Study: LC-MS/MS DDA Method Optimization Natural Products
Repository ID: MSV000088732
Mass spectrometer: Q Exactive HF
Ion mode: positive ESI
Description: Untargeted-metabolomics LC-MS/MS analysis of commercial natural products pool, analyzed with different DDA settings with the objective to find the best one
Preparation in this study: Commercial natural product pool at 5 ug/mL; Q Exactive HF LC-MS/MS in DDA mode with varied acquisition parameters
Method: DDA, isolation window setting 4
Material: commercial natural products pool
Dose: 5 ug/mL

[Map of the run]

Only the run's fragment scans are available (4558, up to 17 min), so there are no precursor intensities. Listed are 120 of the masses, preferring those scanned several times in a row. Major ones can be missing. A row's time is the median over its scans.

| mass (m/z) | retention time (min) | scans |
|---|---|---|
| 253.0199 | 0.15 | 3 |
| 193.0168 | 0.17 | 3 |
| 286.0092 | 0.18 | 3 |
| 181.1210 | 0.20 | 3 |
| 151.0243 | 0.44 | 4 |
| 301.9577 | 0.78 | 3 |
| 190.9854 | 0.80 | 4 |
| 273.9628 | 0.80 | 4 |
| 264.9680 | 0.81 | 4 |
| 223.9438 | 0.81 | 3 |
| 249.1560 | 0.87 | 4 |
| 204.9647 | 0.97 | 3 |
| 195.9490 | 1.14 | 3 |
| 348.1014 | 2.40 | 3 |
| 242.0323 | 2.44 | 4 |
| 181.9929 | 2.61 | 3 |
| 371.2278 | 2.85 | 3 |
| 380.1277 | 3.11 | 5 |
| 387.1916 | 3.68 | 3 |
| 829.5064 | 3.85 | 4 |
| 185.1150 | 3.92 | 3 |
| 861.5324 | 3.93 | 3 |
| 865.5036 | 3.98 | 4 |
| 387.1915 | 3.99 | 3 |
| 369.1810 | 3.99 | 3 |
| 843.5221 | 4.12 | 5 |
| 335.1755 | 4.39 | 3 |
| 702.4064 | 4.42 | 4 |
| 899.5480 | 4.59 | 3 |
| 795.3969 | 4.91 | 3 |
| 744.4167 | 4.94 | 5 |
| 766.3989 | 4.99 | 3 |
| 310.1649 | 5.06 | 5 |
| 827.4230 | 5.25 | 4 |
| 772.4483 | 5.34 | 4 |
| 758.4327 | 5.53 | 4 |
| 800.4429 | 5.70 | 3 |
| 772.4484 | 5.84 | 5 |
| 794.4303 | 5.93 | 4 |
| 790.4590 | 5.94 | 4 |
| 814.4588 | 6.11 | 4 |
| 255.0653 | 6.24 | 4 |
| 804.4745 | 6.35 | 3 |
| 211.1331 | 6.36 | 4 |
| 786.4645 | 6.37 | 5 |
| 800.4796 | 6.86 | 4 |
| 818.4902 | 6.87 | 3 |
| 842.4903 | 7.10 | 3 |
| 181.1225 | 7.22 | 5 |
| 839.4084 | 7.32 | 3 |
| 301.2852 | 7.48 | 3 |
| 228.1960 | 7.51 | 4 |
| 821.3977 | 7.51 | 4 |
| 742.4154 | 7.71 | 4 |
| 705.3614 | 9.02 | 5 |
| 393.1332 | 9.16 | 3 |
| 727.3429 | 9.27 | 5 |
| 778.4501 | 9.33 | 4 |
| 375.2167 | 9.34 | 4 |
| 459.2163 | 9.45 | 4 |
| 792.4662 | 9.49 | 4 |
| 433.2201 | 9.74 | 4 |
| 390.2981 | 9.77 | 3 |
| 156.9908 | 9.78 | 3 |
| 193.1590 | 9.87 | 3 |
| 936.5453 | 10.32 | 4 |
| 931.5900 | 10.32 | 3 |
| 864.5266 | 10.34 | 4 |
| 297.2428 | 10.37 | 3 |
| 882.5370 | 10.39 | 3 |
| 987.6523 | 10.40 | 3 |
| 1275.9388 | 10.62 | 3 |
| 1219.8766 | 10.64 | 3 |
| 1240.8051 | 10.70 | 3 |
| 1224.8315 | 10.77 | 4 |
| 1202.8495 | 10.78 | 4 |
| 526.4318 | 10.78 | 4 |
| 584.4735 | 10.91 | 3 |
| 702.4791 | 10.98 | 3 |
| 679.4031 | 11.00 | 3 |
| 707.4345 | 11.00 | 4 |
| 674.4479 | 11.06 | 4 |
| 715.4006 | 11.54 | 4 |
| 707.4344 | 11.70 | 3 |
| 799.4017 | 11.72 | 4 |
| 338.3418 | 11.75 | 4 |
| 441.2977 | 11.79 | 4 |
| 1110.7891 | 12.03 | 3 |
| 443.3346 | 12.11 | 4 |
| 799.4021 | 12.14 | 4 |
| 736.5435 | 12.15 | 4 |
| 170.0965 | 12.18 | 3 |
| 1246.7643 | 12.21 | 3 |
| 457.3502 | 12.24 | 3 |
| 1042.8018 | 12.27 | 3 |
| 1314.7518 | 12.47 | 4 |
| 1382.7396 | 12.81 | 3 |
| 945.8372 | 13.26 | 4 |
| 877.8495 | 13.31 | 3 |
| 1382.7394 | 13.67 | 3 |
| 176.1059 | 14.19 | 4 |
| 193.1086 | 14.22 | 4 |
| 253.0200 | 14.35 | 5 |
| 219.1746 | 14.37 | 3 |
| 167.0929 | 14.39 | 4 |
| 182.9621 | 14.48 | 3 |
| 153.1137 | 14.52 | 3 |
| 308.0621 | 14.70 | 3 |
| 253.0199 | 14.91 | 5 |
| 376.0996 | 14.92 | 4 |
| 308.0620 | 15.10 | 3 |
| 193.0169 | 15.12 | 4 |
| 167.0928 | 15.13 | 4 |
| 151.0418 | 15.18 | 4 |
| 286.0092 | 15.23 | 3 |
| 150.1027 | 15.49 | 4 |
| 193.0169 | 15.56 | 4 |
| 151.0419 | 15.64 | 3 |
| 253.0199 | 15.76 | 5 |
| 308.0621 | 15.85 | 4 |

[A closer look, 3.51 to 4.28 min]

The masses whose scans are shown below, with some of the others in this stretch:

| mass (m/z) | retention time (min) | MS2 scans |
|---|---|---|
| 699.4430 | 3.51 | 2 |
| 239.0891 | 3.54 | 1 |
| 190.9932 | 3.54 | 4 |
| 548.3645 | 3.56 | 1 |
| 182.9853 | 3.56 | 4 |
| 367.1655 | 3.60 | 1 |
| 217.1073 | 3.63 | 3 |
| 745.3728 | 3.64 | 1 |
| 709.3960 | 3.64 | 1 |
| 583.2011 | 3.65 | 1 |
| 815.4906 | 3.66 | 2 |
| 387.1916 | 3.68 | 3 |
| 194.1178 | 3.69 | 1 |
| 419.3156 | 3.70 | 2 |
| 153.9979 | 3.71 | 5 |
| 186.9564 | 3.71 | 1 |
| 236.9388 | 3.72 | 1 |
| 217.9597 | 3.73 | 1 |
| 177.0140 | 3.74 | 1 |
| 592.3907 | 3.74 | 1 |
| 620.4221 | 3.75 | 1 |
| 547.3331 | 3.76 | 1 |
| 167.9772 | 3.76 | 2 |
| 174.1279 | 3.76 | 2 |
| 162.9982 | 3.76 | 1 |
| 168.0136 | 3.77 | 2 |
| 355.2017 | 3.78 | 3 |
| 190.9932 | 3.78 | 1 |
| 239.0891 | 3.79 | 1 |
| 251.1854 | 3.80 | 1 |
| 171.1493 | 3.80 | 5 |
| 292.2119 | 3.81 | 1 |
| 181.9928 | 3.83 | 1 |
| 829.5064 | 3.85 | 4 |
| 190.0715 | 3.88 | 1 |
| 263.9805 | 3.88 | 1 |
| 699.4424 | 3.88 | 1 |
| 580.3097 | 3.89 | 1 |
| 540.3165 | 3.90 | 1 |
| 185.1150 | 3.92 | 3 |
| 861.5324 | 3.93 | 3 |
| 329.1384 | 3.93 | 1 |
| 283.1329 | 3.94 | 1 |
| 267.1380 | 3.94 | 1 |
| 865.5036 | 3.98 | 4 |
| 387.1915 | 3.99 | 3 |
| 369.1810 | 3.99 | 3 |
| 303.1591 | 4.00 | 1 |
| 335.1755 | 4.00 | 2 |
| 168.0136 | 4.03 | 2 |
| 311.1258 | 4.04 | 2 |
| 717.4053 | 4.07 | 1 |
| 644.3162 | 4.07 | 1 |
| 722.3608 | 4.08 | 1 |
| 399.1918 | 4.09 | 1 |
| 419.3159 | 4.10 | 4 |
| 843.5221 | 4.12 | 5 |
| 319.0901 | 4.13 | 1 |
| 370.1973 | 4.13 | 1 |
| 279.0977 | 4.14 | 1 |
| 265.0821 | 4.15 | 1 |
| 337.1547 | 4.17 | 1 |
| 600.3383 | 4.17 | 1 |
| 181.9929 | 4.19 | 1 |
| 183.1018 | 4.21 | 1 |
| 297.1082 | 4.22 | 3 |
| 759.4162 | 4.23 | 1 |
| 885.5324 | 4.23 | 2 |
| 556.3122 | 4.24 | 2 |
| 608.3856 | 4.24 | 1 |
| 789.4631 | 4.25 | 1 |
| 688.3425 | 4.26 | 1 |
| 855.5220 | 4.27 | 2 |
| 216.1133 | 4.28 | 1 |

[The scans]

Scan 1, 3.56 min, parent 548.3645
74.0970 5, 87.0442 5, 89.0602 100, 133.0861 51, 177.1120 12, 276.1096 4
C24H54NO12+; most likely C24H50O12 as [M+NH4]+. No structure assigned. (p = 0.93). Class: Organooxygen compounds.
Peak formulas, by exact mass: 177.1120 C8H17O4+; 133.0861 C6H13O3+; 89.0602 C4H9O2+; 87.0442 C4H7O2+
Chance of each structure for C24H50O12 [M+NH4]+: CCOCCOCCOCCOCCOCCOCCOCCOCCOCCOCCOCCO (in silico) 0.13; something else 0.87

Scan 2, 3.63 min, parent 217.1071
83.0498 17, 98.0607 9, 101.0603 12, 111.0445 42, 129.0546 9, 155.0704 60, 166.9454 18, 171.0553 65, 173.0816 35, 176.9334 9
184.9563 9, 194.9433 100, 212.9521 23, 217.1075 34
Ion formula C10H17O5+; adduct and structure open. A better scan would help confirm this.

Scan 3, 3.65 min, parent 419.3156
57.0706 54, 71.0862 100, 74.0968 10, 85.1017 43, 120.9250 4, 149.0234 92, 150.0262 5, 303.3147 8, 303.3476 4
C26H43O4+; most likely C26H42O4 as [M+H]+. No structure assigned. (p = 0.98). Class: Benzene and substituted derivatives.
Peak formulas, by exact mass: 149.0234 C8H5O3+; 85.1017 C6H13+; 71.0862 C5H11+; 57.0706 C4H9+

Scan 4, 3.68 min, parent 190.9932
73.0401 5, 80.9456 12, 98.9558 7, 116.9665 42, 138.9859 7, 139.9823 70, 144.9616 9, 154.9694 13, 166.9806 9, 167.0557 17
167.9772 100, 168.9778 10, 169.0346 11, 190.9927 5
Likely inorganic or metal-containing ion. (p = 0.80)

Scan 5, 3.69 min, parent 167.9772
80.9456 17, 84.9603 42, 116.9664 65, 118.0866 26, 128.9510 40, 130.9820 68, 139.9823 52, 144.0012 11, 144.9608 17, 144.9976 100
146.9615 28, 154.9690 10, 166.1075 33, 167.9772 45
Likely inorganic or metal-containing ion. (p = 0.80)

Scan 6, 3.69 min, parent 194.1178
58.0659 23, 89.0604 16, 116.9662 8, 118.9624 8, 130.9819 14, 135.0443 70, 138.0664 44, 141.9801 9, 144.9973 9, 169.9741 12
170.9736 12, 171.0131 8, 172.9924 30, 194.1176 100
C11H16NO2+; most likely C11H15NO2 as [M+H]+. No structure assigned.

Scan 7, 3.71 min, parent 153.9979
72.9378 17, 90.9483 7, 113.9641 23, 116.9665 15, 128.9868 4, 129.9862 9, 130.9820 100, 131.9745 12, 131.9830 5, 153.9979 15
Likely inorganic or metal-containing ion. (p = 0.80)

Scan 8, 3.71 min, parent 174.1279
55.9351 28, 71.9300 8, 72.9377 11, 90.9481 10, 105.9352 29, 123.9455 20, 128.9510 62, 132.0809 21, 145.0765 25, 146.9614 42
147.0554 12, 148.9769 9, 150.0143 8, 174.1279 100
Ion formula probably C12H16N+.

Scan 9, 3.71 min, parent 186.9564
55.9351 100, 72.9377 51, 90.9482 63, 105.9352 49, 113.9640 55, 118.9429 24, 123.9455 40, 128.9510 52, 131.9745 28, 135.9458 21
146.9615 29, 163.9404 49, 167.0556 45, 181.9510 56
Likely inorganic or metal-containing ion. (p = 0.80)

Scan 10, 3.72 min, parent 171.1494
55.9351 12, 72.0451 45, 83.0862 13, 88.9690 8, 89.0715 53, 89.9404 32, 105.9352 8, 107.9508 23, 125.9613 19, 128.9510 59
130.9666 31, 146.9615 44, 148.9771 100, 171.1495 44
Ion formula probably C9H19N2O+. Some main peaks are unassigned, so the spectrum may be mixed.

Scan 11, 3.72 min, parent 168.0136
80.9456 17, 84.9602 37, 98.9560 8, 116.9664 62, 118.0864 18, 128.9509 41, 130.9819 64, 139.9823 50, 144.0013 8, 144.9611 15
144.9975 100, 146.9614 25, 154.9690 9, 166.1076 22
Likely inorganic or metal-containing ion. (p = 0.80)

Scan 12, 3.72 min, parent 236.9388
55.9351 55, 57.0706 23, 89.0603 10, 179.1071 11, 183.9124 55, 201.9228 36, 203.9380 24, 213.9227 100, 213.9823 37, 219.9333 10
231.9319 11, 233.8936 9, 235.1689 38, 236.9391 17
Likely inorganic or metal-containing ion. (p = 0.80)

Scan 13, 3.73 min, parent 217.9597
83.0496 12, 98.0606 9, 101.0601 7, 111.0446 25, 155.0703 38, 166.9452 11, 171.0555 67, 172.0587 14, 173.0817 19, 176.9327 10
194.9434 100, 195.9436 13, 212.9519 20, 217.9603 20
Likely inorganic or metal-containing ion. A better scan would help confirm this. (p = 0.78)

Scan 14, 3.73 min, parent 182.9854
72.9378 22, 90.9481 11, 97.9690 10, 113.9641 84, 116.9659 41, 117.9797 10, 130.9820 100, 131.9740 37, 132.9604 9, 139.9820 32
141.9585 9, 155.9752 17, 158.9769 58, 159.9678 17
Likely inorganic or metal-containing ion. (p = 0.80)

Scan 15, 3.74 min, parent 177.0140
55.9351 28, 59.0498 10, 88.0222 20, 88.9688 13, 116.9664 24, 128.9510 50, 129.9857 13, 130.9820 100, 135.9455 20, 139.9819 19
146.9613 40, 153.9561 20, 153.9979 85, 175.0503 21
Likely inorganic or metal-containing ion. (p = 0.80)

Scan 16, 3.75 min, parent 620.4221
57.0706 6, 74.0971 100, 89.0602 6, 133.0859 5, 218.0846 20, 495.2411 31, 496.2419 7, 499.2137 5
Fragments with one fitting formula: 133.0859 C6H13O3+, 89.0602 C4H9O2+.

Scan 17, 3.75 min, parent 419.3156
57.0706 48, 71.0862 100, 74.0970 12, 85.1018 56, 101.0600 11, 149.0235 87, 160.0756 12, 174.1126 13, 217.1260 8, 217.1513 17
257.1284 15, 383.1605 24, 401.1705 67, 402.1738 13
C26H43O4+; most likely C26H42O4 as [M+H]+. No structure assigned. (p = 0.95). Class: Benzene and substituted derivatives.
Peak formulas, by exact mass: 149.0235 C8H5O3+; 101.0600 C5H9O2+; 85.1018 C6H13+; 71.0862 C5H11+; 57.0706 C4H9+
Chance of each structure for C26H42O4 [M+H]+: Maxacalcitol, C=C1C(=CC=C2CCCC3(C)C2CCC3C(C)OCCC(C)(C)O)CC(O)CC1O 0.26; Octyl decyl phthalate, CCCCCCCCCCOC(=O)c1ccccc1C(=O)OCCCCCCCC 0.09; Diisononyl phthalate, CC(C)CCCCCCOC(=O)c1ccccc1C(=O)OCCCCCCC(C)C 0.09; bis(2-ethylheptyl) benzene-1,2-dicarboxylate, CCCCCC(CC)COC(=O)c1ccccc1C(=O)OCC(CC)CCCCC 0.03; something else 0.53

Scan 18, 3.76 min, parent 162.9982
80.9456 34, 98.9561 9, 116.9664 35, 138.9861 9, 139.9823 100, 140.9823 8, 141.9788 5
Likely inorganic or metal-containing ion. (p = 0.80)

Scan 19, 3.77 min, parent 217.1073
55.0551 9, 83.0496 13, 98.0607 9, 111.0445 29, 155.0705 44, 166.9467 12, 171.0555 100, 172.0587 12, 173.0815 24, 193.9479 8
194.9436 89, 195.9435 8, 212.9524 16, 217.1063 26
Ion formula C10H17O5+; adduct and structure open. A better scan would help confirm this. Some main peaks are unassigned, so the spectrum may be mixed.

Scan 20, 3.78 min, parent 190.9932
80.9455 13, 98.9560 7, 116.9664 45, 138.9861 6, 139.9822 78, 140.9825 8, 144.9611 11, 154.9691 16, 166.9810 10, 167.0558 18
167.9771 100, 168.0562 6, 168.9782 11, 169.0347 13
Likely inorganic or metal-containing ion. (p = 0.80)

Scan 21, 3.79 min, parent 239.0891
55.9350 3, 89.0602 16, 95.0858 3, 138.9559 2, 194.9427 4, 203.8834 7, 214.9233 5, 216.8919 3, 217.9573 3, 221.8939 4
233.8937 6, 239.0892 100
Ion formula probably C10H16NaO5+. Another ion of the same compound would help confirm this.

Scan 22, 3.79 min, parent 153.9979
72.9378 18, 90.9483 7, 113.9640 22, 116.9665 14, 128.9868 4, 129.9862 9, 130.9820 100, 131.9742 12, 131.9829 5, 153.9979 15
Likely inorganic or metal-containing ion. (p = 0.80)

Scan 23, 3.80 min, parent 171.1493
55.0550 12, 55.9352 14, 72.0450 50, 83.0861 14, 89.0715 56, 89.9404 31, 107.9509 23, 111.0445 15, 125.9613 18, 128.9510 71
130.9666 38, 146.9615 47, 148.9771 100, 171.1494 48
Ion formula probably C9H19N2O+. Some main peaks are unassigned, so the spectrum may be mixed.

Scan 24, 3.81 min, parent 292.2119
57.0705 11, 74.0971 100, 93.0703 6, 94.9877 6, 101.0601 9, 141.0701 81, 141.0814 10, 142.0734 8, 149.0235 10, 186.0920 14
Ion formula probably C14H30NO5+. Another ion of the same compound would help confirm this. (p = 0.84).
Peak formulas, by exact mass: 141.0701 C11H9+; 101.0601 C5H9O2+; 93.0703 C7H9+; 74.0971 C4H12N+; 57.0705 C4H9+

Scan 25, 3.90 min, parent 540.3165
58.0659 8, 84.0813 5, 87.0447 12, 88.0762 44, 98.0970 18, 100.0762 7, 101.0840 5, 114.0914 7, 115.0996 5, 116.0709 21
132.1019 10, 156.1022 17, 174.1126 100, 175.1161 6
Ion formula C28H46NO9+; adduct and structure open. (p = 1.00).
Peak formulas, by exact mass: 174.1126 C8H16NO3+; 156.1022 C8H14NO2+; 132.1019 C6H14NO2+; 116.0709 C5H10NO2+; 114.0914 C6H12NO+; 100.0762 C5H10NO+; 98.0970 C6H12N+; 88.0762 C4H10NO+; 87.0447 C4H7O2+; 84.0813 C5H10N+; 58.0659 C3H8N+

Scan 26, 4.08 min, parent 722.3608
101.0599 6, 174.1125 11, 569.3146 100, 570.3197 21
Fragments with one fitting formula: 174.1125 C8H16NO3+, 101.0599 C5H9O2+.

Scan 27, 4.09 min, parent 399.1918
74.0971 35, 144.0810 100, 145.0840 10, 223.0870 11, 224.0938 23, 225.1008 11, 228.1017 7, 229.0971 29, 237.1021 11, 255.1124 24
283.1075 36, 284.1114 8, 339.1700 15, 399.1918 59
C22H27N2O5+; most likely C22H26N2O5 as [M+H]+. No structure assigned. (p = 0.90). Class: Indoles and derivatives.
Peak formulas, by exact mass: 399.1918 C22H27N2O5+ precursor; 339.1700 C20H23N2O3+; 283.1075 C16H15N2O3+; 255.1124 C15H15N2O2+; 237.1021 C15H13N2O+; 229.0971 C13H13N2O2+; 228.1017 C14H14NO2+; 225.1008 C11H15NO4+•; 224.0938 C14H12N2O+•; 223.0870 C14H11N2O+; 144.0810 C10H10N+; 74.0971 C4H12N+

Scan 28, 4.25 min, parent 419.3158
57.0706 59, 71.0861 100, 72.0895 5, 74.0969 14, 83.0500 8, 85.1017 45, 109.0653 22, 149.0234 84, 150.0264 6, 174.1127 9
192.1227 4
C26H43O4+; most likely C26H42O4 as [M+H]+. No structure assigned. (p = 0.96). Class: Benzene and substituted derivatives.
Peak formulas, by exact mass: 149.0234 C8H5O3+; 109.0653 C7H9O+; 85.1017 C6H13+; 83.0500 C5H7O+; 71.0861 C5H11+; 57.0706 C4H9+

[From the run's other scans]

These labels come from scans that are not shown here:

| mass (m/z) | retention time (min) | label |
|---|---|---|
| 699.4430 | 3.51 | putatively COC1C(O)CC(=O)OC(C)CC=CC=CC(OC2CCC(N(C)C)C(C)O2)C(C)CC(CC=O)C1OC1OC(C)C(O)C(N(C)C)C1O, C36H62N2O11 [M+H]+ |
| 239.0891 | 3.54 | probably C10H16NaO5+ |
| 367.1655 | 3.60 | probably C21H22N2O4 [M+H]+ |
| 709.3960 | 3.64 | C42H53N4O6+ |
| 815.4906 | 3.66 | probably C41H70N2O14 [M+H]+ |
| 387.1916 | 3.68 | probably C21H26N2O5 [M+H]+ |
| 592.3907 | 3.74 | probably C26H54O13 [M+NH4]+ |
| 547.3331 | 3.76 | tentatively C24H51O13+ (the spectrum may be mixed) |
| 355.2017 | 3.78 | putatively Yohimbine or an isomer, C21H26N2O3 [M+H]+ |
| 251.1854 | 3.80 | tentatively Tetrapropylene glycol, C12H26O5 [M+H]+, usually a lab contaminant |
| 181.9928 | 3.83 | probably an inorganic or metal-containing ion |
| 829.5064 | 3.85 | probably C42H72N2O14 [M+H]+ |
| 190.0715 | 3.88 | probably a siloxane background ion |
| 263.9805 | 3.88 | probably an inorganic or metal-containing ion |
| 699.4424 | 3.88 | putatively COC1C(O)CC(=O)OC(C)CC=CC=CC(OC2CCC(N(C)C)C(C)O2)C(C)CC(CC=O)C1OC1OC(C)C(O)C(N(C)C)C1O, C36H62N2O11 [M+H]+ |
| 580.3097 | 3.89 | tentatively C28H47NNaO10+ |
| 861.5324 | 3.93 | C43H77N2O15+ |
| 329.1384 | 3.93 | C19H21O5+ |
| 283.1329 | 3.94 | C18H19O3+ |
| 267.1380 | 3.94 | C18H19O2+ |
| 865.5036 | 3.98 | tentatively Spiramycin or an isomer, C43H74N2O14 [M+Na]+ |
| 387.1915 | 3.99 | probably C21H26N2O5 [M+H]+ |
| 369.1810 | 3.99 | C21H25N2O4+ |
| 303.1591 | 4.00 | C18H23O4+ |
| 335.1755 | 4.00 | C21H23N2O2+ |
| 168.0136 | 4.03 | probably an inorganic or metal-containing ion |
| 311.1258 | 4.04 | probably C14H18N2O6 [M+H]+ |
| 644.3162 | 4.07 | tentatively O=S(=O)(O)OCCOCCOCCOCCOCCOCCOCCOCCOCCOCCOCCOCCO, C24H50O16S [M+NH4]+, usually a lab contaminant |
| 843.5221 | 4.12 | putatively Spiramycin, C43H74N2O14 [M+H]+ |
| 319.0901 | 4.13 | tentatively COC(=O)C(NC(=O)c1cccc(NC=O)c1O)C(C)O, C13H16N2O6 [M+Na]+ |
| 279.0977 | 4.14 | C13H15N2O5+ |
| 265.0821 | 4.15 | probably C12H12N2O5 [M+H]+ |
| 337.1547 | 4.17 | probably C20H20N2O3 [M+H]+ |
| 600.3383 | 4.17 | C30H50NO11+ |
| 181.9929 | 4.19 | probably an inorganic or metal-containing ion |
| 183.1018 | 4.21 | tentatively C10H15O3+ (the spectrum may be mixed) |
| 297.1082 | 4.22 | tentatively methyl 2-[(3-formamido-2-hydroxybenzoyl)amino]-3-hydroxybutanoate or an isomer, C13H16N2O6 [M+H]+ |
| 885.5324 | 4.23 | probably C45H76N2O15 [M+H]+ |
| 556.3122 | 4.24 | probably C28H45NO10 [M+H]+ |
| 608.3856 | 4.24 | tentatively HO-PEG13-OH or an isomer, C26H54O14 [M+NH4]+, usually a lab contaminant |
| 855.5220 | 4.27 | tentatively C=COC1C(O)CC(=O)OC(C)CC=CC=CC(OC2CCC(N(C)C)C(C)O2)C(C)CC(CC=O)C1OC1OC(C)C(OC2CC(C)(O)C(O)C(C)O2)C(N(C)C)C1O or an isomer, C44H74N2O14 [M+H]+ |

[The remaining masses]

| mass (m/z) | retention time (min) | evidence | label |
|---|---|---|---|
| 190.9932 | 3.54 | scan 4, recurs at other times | probably an inorganic or metal-containing ion (perhaps background, or a peak's tail) |
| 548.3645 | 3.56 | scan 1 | probably C24H50O12 [M+NH4]+ |
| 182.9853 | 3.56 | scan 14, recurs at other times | probably an inorganic or metal-containing ion (perhaps background, or a peak's tail) |
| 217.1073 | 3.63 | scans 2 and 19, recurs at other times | probably C10H17O5+ (perhaps background, or a peak's tail) |
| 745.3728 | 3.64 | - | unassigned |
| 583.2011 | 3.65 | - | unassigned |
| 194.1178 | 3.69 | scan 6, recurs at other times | probably C11H15NO2 [M+H]+ (perhaps background, or a peak's tail) |
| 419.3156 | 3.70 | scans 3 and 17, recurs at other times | probably C26H42O4 [M+H]+ (perhaps background, or a peak's tail) |
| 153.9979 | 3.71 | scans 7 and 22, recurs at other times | probably an inorganic or metal-containing ion (perhaps background, or a peak's tail) |
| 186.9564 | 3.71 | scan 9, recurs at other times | probably an inorganic or metal-containing ion (perhaps background, or a peak's tail) |
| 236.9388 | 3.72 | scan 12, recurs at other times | probably an inorganic or metal-containing ion (perhaps background, or a peak's tail) |
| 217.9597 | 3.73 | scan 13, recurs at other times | probably an inorganic or metal-containing ion (perhaps background, or a peak's tail) |
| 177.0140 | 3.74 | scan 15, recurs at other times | probably an inorganic or metal-containing ion (perhaps background, or a peak's tail) |
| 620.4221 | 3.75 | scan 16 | unassigned |
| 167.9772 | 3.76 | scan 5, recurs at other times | probably an inorganic or metal-containing ion (perhaps background, or a peak's tail) |
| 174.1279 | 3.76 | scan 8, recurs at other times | tentatively C12H16N+ (perhaps background, or a peak's tail) |
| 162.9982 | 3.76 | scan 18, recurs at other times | probably an inorganic or metal-containing ion (perhaps background, or a peak's tail) |
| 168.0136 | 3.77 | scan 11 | probably an inorganic or metal-containing ion |
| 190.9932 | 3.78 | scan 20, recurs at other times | probably an inorganic or metal-containing ion (perhaps background, or a peak's tail) |
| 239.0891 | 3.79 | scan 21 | tentatively C10H16NaO5+ |
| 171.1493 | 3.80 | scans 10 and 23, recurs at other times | tentatively C9H19N2O+ (the spectrum may be mixed) (perhaps background, or a peak's tail) |
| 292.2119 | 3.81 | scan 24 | tentatively C14H30NO5+ |
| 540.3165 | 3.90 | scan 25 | C28H46NO9+ |
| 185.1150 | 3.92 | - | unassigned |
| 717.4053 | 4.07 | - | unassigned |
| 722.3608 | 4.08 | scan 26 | unassigned |
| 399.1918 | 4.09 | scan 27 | probably C22H26N2O5 [M+H]+ |
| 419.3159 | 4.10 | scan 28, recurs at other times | probably C26H42O4 [M+H]+ (perhaps background, or a peak's tail) |
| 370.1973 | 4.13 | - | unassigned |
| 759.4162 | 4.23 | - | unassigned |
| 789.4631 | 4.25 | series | likely an ethoxylated polymer, one of a series 44.026 Da apart in neutral mass |
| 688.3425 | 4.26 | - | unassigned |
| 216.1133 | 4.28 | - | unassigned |